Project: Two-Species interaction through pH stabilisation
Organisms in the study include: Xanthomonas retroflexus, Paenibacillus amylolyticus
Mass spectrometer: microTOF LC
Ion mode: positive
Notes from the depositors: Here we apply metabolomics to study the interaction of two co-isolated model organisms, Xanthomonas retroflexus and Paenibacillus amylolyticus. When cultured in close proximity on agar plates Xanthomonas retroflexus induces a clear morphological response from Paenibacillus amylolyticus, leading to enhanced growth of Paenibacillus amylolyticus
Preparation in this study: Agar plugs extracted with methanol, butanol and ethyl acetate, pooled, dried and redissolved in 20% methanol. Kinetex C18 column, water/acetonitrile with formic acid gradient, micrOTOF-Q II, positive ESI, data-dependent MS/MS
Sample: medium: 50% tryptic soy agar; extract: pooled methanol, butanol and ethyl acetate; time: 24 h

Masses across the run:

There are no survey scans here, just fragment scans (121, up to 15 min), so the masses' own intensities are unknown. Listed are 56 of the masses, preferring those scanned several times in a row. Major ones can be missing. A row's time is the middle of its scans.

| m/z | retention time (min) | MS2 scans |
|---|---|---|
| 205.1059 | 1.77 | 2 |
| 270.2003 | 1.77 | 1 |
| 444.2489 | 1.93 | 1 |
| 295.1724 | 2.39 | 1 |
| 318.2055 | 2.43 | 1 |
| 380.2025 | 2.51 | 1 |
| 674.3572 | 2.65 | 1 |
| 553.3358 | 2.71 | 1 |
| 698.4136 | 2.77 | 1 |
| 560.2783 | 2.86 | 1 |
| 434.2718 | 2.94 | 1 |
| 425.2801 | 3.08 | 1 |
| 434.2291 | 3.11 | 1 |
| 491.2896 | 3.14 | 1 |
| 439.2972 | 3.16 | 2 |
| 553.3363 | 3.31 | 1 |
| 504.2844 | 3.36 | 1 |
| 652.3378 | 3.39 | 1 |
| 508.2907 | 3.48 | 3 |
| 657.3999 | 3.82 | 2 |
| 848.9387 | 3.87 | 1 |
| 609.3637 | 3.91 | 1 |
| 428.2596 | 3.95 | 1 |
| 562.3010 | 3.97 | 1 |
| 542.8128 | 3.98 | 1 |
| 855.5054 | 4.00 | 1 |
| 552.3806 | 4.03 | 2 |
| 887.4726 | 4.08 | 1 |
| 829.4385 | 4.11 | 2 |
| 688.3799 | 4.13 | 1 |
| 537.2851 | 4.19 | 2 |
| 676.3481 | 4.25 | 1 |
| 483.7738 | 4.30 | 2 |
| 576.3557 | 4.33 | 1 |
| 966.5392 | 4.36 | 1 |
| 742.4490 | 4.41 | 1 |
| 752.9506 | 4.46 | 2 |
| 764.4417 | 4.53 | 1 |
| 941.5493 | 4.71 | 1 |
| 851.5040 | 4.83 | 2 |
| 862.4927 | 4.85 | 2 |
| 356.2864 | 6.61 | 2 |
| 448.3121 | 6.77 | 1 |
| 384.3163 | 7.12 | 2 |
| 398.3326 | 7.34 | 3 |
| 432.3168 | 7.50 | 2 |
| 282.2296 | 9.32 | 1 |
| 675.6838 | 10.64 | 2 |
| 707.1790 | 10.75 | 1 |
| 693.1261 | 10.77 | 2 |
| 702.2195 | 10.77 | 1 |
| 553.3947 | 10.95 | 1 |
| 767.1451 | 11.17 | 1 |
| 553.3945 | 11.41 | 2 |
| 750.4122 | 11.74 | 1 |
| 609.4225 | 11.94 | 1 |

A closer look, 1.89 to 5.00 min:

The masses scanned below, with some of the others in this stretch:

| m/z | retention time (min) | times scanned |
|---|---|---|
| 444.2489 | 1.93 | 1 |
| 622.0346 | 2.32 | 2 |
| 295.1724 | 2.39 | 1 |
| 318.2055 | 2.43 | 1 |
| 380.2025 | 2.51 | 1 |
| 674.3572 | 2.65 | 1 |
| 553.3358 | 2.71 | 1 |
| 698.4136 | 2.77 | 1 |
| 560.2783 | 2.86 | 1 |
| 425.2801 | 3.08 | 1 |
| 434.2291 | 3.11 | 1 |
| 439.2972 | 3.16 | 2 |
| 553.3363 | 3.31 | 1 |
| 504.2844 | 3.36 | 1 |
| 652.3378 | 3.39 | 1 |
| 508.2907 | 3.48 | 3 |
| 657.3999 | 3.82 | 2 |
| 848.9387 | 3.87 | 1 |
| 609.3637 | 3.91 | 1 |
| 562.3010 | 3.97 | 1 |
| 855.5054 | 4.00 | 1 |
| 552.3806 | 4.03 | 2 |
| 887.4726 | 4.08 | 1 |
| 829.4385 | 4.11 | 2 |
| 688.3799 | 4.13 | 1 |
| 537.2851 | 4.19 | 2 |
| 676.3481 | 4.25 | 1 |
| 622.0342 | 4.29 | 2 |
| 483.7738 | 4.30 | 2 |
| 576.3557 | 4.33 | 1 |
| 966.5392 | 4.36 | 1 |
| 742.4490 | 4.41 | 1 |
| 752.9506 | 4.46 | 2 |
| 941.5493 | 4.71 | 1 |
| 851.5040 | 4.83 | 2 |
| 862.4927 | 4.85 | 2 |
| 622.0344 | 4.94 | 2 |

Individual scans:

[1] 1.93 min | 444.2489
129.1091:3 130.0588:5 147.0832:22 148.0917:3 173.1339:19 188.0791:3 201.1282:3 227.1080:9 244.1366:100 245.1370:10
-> Tentative composition C19H34N5O7+. A better scan would help confirm this.
Possible structures for C19H33N5O7 [M+H]+ (probability):
CCC(C)C(NC(=O)C(N)CO)C(=O)N1CCCC1C(=O)NC(CCC(N)=O)C(=O)O (in silico): 7%
CC(C)CC(NC(=O)C(N)CO)C(=O)N1CCCC1C(=O)NC(CCC(N)=O)C(=O)O (in silico): 3%
none of these: 90%
Peak formulas, by exact mass:
244.1366 = C15H18NO2+
227.1080 = C15H15O2+
173.1339 = C13H17+

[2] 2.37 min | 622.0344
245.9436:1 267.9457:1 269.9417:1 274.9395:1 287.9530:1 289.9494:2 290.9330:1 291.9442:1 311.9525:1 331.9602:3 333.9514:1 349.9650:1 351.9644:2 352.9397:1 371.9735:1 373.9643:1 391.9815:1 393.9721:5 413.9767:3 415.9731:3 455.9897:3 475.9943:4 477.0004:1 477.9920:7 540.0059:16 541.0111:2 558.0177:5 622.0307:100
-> Likely inorganic or metal-containing ion. A better scan would help confirm this.

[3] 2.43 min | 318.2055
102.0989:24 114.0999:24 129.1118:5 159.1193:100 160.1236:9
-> Likely formula C14H27N3O5 ([M+H]+, ion C14H28N3O5+). Likely class: Carboxylic acids and derivatives. A better scan would help confirm this.
Possible structures for C14H27N3O5 [M+H]+ (probability):
Ser-Val-Leu, CC(C)CC(NC(=O)C(NC(=O)C(N)CO)C(C)C)C(=O)O: 11%
Ser-Val-Ile, CCC(C)C(NC(=O)C(NC(=O)C(N)CO)C(C)C)C(=O)O: 6%
none of these: 83%
Peak formulas, by exact mass:
159.1193 = C12H15+

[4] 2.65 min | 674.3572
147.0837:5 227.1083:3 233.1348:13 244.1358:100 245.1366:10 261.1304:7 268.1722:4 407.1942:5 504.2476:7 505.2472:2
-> Tentative composition C32H48N7O9+. A better scan would help confirm this.
Possible structures for C32H47N7O9 [M+H]+ (probability):
CC(N)C(=O)NC(C(=O)N1CCCC1C(=O)NC(Cc1ccc(O)cc1)C(=O)N1CCCC1C(=O)NC(CCC(N)=O)C(=O)O)C(C)C: 28%
none of these: 72%

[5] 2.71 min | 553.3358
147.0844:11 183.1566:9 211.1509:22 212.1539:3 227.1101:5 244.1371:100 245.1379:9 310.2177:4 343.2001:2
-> Tentative composition C26H45N6O7+.
Possible structures for C26H44N6O7 [M+H]+ (probability):
CC(C)CC(N)C(=O)N1CCCC1C(=O)NC(C(=O)N1CCCC1C(=O)NC(CCC(N)=O)C(=O)O)C(C)C: 22%
none of these: 78%
Peak formulas, by exact mass:
244.1371 = C15H18NO2+

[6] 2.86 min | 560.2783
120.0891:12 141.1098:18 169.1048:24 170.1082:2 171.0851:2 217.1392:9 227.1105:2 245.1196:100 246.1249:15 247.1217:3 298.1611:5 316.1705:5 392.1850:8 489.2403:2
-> [M+H]+ of C27H37N5O8; a weak lead is CC(N)C(=O)N1CCCC1C(=O)NC(Cc1ccccc1)C(=O)N1CCCC1C(=O)NC(CCC(=O)O)C(=O)O or something close to it. A better scan would help confirm this.
Peak formulas, by exact mass:
245.1196 = C15H17O3+

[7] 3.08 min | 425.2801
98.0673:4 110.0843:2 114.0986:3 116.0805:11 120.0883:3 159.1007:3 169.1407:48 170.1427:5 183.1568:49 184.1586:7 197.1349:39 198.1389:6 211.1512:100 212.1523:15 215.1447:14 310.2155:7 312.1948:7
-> Likely formula C21H36N4O5 ([M+H]+, ion C21H37N4O5+). A better scan would help confirm this.
Possible structures for C21H36N4O5 [M+H]+ (probability):
CC(C)CC(N)C(=O)N1CCCC1C(=O)NC(C(=O)N1CCCC1C(=O)O)C(C)C (in silico): 9%
CCC(C)C(N)C(=O)N1CCCC1C(=O)NC(C(=O)N1CCCC1C(=O)O)C(C)C (in silico): 3%
none of these: 88%
Peak formulas, by exact mass:
310.2155 = C16H28N3O3+ (loss of C5H9NO2)
215.1447 = C15H19O+
211.1512 = C16H19+
197.1349 = C15H17+

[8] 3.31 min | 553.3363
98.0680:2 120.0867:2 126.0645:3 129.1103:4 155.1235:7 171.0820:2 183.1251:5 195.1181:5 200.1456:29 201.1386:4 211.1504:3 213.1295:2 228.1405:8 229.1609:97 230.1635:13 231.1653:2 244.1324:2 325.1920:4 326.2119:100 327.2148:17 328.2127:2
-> [M+H]+ of C26H44N6O7; a weak lead is CCC(C)C(NC(=O)C(N)CC(N)=O)C(=O)N1CCCC1C(=O)N1CCCC1C(=O)NC(CC(C)C)C(=O)O or something close to it. Likely class: Polypeptides. A better scan would help confirm this.
Possible structures for C26H44N6O7 [M+H]+ (probability):
CCC(C)C(NC(=O)C(N)CC(N)=O)C(=O)N1CCCC1C(=O)N1CCCC1C(=O)NC(CC(C)C)C(=O)O: 29%
CCC(C)C(NC(=O)C1CCCN1C(=O)C1CCCN1C(=O)C(NC(=O)C(N)CC(N)=O)C(C)CC)C(=O)O (in silico): 4%
none of these: 67%
Peak formulas, by exact mass:
229.1609 = C16H21O+
228.1405 = C15H18NO+
200.1456 = C14H18N+
195.1181 = C15H15+
183.1251 = C8H15N4O+

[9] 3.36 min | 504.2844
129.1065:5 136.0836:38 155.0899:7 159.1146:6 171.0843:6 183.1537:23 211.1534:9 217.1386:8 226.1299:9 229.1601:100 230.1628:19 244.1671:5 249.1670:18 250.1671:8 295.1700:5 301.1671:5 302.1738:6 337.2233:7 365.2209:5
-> Tentative composition C25H38N5O6+. A better scan would help confirm this.
Peak formulas, by exact mass:
337.2233 = C17H29N4O3+ (loss of C8H9NO3)
249.1670 = C19H21+
244.1671 = C11H22N3O3+
229.1601 = C16H21O+
159.1146 = C7H15N2O2+

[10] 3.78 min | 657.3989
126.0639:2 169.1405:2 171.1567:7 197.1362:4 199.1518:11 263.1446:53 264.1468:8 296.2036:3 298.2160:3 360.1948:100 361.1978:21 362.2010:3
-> [M+H]+ of C34H52N6O7; probably CC(C)C(N)C(=O)NC(C(=O)NC(C(=O)N1CCCC1C(=O)N1CCCC1C(=O)NC(Cc1ccccc1)C(=O)O)C(C)C)C(C)C or a near isomer.

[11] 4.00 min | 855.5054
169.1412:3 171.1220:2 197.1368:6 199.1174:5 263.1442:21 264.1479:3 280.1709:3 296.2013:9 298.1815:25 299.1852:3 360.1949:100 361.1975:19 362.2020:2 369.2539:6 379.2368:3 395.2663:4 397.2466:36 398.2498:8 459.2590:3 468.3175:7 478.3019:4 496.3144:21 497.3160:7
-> Likely formula C43H66N8O10 ([M+H]+, ion C43H67N8O10+).
Possible structures for C43H66N8O10 [M+H]+ (probability):
CC(C)C(NC(=O)C(NC(=O)C1CCCN1C(=O)C(N)C(C)O)C(C)C)C(=O)NC(C(=O)N1CCCC1C(=O)N1CCCC1C(=O)NC(Cc1ccccc1)C(=O)O)C(C)C: 16%
none of these: 84%
Peak formulas, by exact mass:
263.1442 = C19H19O+

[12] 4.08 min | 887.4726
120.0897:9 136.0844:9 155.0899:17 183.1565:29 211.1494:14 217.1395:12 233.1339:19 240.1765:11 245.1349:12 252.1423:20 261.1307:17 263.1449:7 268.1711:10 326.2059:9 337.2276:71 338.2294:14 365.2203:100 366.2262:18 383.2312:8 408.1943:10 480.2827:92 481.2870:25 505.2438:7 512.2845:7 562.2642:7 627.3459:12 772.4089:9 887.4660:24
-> Likely formula C46H62N8O10 ([M+H]+, ion C46H63N8O10+). A better scan would help confirm this.
Possible structures for C46H62N8O10 [M+H]+ (probability):
CCC(C)C(NC(=O)C1CCCN1C(=O)CNC(=O)C1CCCN1C(=O)C(Cc1ccccc1)NC(=O)C1CCCN1C(=O)C(N)Cc1ccc(O)cc1)C(=O)N1CCCC1C(=O)O: 26%
none of these: 74%
Peak formulas, by exact mass:
887.4660 = C46H63N8O10+ precursor
233.1339 = C18H17+
217.1395 = C7H17N6O2+
211.1494 = C16H19+

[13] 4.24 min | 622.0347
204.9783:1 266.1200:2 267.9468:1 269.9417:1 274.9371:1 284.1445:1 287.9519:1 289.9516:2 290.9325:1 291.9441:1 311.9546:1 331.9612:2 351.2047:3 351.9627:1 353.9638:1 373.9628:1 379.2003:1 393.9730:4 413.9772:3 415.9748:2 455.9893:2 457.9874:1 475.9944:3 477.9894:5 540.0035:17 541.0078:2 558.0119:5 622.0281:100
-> Likely inorganic or metal-containing ion. A better scan would help confirm this.

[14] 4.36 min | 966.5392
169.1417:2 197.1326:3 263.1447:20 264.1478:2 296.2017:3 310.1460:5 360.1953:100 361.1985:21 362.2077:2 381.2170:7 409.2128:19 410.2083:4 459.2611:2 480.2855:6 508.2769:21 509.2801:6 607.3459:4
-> Tentative composition C48H72N9O12+. A better scan would help confirm this.

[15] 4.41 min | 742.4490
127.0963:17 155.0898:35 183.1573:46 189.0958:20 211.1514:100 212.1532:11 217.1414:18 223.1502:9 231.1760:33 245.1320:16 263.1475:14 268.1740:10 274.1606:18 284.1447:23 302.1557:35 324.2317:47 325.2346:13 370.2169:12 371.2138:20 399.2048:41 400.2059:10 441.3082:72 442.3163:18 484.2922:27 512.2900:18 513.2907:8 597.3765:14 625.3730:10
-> Tentative composition C38H60N7O8+. A better scan would help confirm this.
Possible structures for C38H59N7O8 [M+H]+ (probability):
CCC(C)C(NC(=O)C(NC(=O)C1CCCN1C(=O)C(Cc1ccccc1)NC(=O)C1CCCN1C(=O)CN)C(C)CC)C(=O)NC(C(=O)O)C(C)C: 26%
CCC(C)C(NC(=O)C1CCCN1C(=O)C(Cc1ccccc1)NC(=O)C1CCCN1C(=O)CN)C(=O)NC(CC(C)C)C(=O)NC(C(=O)O)C(C)C: 8%
none of these: 66%
Peak formulas, by exact mass:
231.1760 = C16H23O+
217.1414 = C7H17N6O2+

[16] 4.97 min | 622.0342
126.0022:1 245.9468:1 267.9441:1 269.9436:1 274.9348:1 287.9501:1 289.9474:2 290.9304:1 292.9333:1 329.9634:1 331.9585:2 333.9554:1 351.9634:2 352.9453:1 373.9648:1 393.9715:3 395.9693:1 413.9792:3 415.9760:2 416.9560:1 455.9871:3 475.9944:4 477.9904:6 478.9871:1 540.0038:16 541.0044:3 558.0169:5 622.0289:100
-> Likely inorganic or metal-containing ion. A better scan would help confirm this.

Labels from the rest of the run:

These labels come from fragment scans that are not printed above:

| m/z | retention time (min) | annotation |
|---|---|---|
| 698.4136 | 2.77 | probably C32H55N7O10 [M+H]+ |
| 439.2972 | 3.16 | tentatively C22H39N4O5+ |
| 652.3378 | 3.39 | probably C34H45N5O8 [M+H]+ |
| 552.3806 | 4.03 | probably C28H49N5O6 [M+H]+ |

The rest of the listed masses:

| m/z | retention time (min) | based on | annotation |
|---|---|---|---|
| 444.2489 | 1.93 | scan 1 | tentatively C19H34N5O7+ |
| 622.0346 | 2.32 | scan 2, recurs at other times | probably an inorganic or metal-containing ion (perhaps background, or a peak's tail) |
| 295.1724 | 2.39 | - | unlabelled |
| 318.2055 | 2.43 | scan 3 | probably C14H27N3O5 [M+H]+ |
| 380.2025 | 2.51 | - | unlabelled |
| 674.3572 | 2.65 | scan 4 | tentatively C32H48N7O9+ |
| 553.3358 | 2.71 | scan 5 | tentatively C26H45N6O7+ |
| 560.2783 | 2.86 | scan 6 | tentatively CC(N)C(=O)N1CCCC1C(=O)NC(Cc1ccccc1)C(=O)N1CCCC1C(=O)NC(CCC(=O)O)C(=O)O or an isomer, C27H37N5O8 [M+H]+ |
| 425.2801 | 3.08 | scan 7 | probably C21H36N4O5 [M+H]+ |
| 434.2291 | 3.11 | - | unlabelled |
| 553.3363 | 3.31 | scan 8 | tentatively CCC(C)C(NC(=O)C(N)CC(N)=O)C(=O)N1CCCC1C(=O)N1CCCC1C(=O)NC(CC(C)C)C(=O)O or an isomer, C26H44N6O7 [M+H]+ |
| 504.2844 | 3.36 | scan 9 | tentatively C25H38N5O6+ |
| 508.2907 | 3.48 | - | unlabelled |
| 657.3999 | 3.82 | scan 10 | likely CC(C)C(N)C(=O)NC(C(=O)NC(C(=O)N1CCCC1C(=O)N1CCCC1C(=O)NC(Cc1ccccc1)C(=O)O)C(C)C)C(C)C or an isomer, C34H52N6O7 [M+H]+ |
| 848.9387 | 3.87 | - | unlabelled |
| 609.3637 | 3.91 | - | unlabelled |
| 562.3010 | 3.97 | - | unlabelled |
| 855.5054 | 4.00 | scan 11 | probably C43H66N8O10 [M+H]+ |
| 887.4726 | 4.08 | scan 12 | probably C46H62N8O10 [M+H]+ |
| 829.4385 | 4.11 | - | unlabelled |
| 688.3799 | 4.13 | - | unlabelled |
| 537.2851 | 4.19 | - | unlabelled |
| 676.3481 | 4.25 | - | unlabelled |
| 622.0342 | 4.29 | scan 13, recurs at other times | probably an inorganic or metal-containing ion (perhaps background, or a peak's tail) |
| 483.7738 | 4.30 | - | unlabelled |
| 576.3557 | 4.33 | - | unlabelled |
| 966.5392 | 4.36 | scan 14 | tentatively C48H72N9O12+ |
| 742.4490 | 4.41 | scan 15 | tentatively C38H60N7O8+ |
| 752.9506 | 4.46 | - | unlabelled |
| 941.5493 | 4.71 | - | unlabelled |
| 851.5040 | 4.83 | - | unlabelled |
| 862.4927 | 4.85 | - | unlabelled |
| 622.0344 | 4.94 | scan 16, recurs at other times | probably an inorganic or metal-containing ion (perhaps background, or a peak's tail) |